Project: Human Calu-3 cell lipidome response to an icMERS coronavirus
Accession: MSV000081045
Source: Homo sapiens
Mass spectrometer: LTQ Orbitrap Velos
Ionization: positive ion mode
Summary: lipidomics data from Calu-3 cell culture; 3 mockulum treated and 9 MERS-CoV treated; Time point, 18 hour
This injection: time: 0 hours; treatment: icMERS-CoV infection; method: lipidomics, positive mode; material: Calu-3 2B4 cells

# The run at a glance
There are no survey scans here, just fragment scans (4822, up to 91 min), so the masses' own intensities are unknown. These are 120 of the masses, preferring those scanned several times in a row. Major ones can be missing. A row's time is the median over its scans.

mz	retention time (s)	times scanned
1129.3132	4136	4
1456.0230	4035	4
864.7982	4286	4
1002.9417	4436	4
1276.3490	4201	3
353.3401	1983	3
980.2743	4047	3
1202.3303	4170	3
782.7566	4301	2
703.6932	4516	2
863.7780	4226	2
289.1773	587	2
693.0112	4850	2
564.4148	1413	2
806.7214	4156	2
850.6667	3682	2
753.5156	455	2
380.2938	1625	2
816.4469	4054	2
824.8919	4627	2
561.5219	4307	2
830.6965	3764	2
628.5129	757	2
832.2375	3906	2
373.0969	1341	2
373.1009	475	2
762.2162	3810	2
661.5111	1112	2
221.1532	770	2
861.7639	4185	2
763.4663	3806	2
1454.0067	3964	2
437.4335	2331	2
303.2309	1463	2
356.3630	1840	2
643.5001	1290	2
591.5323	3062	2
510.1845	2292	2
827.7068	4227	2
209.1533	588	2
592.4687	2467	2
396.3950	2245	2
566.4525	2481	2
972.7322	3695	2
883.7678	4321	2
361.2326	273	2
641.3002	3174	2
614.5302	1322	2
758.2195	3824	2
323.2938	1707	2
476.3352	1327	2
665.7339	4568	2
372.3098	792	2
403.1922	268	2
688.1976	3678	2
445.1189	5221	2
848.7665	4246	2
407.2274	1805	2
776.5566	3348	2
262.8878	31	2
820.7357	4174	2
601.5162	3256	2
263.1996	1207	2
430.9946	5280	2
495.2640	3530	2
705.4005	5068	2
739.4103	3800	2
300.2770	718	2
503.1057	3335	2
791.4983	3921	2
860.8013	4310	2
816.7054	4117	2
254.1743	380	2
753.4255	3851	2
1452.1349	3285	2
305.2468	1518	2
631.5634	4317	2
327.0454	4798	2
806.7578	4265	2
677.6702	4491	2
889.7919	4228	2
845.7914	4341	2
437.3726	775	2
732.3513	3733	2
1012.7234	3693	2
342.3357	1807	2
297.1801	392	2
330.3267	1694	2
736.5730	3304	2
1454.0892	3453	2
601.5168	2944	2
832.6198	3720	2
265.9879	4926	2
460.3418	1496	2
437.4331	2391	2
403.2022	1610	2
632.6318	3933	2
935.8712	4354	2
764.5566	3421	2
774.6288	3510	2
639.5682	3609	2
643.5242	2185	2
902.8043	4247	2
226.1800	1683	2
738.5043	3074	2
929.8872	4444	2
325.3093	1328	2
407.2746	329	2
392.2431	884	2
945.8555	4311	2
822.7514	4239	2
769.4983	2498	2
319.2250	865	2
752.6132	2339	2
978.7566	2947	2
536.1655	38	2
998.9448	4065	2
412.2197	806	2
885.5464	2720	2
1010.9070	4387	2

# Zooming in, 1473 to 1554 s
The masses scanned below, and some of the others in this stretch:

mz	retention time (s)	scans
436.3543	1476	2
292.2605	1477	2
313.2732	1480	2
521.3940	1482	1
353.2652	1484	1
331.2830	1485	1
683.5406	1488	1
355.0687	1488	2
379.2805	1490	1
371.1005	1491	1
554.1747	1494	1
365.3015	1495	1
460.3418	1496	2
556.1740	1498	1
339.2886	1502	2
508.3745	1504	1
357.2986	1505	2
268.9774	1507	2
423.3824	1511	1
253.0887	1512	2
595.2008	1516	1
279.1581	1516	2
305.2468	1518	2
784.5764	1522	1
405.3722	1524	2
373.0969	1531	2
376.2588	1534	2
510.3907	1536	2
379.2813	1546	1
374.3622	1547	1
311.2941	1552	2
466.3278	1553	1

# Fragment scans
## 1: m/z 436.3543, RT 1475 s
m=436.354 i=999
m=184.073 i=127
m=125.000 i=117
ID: Ion C23H51NO4P+, likely [M+H]+ of C23H50NO4P; structure open. Confidence 0.82.
Possible structures (probability):
- 0.48 2-[hydroxy(octadecoxy)phosphoryl]oxyethyl-trimethylazanium, CCCCCCCCCCCCCCCCCCOP(=O)([O-])OCC[N+](C)(C)C as [M+H]+
- 0.05 CCCCCCCCCCCCCCCCC(C)OP(=O)(O)OCC[N+](C)(C)C as [M+H]+
- 0.47 something else

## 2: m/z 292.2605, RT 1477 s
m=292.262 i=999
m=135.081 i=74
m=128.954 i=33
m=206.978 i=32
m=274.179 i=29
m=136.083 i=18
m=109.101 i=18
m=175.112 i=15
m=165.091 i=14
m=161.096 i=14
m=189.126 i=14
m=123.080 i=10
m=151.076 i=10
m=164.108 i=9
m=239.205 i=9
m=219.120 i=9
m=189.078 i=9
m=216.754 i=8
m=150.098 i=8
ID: Best ion formula, uncertain: C17H35NNaO+. This ion alone may not settle the call.

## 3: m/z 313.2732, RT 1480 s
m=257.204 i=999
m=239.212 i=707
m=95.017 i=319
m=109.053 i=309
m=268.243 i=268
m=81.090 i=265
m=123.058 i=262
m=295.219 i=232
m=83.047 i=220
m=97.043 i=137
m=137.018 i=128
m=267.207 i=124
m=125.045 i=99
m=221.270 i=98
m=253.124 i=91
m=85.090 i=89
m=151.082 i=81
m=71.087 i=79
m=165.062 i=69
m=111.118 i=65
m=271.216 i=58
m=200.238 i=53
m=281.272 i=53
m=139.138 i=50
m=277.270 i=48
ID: The ion is C19H37O3+. This scan alone may not settle the call. Much of the strong signal is not assigned to this ion.

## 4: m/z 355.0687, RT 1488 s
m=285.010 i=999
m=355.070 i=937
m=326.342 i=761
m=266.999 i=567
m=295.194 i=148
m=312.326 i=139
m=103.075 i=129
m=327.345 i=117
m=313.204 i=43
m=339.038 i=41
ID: Likely siloxane background ion. Confidence 0.95.

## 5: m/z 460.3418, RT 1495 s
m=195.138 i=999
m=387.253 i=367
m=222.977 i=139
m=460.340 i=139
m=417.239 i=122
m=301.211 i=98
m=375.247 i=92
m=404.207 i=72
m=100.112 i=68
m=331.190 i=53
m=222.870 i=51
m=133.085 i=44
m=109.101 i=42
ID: Small ions: 100.112 C6H14N+. Candidate ion formulas, none certain: C28H46NO4+ 0.88. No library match.

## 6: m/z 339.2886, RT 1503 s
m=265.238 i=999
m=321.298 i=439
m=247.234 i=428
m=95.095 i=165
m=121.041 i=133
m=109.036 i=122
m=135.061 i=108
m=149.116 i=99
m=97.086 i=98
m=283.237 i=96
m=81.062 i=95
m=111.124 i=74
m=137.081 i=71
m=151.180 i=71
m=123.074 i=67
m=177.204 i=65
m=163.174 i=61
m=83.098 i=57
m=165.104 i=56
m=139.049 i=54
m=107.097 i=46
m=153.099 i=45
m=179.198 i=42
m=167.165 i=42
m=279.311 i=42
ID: The ion is C21H39O3+. This scan alone may not settle the call. Much of the strong signal is not assigned to this ion.

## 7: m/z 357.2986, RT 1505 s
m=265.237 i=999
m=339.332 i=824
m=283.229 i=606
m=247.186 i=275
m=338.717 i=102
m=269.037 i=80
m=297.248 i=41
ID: Best ion formula, uncertain: C21H41O4+. This scan alone may not settle the call.

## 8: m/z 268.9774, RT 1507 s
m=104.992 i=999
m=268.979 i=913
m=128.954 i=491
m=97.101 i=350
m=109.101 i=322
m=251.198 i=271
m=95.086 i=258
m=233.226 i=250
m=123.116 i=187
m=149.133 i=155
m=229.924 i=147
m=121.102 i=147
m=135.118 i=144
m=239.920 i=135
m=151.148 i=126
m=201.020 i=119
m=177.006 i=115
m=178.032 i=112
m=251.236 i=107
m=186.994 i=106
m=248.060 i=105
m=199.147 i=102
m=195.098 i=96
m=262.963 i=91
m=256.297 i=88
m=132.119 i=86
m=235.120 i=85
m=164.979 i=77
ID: No formula scored well. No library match.

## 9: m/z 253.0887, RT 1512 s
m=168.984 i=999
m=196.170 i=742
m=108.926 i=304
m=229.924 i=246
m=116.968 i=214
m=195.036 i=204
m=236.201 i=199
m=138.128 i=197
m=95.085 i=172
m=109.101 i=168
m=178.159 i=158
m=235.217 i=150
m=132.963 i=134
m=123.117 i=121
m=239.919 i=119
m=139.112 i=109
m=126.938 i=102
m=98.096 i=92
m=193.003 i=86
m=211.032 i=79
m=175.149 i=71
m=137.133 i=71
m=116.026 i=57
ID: Small ions: 139.112 C9H15O+, 123.117 C9H15+, 109.101 C8H13+, 95.085 C7H11+. No formula scored well. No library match.

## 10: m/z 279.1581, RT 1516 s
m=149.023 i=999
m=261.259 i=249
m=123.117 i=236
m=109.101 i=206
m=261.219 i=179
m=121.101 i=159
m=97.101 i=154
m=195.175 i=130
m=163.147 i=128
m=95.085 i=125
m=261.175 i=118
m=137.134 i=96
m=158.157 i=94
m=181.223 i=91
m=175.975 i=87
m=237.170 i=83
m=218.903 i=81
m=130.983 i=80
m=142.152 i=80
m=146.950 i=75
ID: Ion C16H23O4+, likely [M+H]+ of C16H22O4; structure open. Confidence 0.83. Class: Benzene and substituted derivatives.

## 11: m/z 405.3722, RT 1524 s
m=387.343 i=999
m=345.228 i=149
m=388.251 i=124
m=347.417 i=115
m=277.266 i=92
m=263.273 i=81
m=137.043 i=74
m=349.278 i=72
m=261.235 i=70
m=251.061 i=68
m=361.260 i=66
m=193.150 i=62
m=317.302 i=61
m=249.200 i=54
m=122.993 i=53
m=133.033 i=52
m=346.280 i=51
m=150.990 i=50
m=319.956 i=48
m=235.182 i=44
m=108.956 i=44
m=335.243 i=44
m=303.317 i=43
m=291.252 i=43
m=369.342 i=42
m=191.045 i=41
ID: Best ion formula, uncertain: C27H49O2+. This scan alone may not settle the call. Much of the strong signal is not assigned to this ion.

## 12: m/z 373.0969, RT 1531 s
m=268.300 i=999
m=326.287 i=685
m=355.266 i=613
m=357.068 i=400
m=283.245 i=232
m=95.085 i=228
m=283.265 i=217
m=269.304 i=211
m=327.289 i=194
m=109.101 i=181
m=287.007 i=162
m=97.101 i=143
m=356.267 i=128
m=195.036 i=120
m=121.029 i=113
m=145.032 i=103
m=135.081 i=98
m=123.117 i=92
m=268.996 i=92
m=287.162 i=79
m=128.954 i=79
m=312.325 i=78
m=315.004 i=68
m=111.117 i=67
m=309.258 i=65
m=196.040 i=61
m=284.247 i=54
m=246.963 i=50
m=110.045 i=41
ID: Small ions: 135.081 C9H11O+, 123.117 C9H15+, 109.101 C8H13+, 97.101 C7H13+, 95.085 C7H11+. No formula scored well. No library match.

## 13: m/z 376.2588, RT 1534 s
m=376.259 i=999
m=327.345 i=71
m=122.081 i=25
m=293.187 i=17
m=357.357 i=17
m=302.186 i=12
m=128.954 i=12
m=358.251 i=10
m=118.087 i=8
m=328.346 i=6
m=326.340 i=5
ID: Small ions: 122.081 C4H12NO3+, 118.087 C5H12NO2+. No formula scored well. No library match.

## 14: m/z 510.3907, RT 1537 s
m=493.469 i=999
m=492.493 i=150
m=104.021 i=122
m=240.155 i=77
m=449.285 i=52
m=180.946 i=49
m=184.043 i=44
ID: The ion is C26H57NO6P+. This scan alone may not settle the call. Much of the strong signal is not assigned to this ion.

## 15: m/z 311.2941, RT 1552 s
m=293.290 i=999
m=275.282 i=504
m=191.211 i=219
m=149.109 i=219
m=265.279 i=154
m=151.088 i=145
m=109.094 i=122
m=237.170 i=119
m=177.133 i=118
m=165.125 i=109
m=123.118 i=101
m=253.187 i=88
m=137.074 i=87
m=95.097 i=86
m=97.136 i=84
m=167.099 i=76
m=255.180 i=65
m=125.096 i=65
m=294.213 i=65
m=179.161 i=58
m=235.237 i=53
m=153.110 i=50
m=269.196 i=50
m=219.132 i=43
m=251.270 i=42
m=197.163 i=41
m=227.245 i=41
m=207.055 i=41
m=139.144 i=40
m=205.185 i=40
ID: Ion C20H39O2+, likely [M+H]+ of C20H38O2; structure open. Much of the strong signal is not assigned to this ion.

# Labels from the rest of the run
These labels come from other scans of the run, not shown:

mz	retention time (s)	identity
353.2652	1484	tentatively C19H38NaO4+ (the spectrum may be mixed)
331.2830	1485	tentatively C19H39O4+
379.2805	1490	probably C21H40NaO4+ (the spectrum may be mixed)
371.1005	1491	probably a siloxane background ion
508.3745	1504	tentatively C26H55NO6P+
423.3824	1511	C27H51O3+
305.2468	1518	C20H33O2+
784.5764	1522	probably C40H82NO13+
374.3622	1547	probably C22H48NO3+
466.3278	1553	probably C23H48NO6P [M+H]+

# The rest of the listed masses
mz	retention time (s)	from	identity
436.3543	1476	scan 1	probably C23H50NO4P [M+H]+
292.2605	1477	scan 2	tentatively C17H35NNaO+
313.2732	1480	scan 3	probably C19H37O3+ (the spectrum may be mixed)
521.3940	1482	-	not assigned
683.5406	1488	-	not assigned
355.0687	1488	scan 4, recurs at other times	probably a siloxane background ion (perhaps background, or a peak's tail)
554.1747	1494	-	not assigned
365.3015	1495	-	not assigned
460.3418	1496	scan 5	not assigned
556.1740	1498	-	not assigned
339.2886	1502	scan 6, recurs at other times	probably C21H39O3+ (the spectrum may be mixed) (perhaps background, or a peak's tail)
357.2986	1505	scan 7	tentatively C21H41O4+
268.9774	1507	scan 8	not assigned
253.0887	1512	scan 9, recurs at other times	not assigned (perhaps background, or a peak's tail)
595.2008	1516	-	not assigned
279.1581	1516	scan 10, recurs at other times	probably C16H22O4 [M+H]+ (perhaps background, or a peak's tail)
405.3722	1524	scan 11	tentatively C27H49O2+ (the spectrum may be mixed)
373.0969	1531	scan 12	not assigned
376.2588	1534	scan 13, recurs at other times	not assigned (perhaps background, or a peak's tail)
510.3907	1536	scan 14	probably C26H57NO6P+ (the spectrum may be mixed)
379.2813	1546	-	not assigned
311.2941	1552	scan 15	probably C20H38O2 [M+H]+ (the spectrum may be mixed)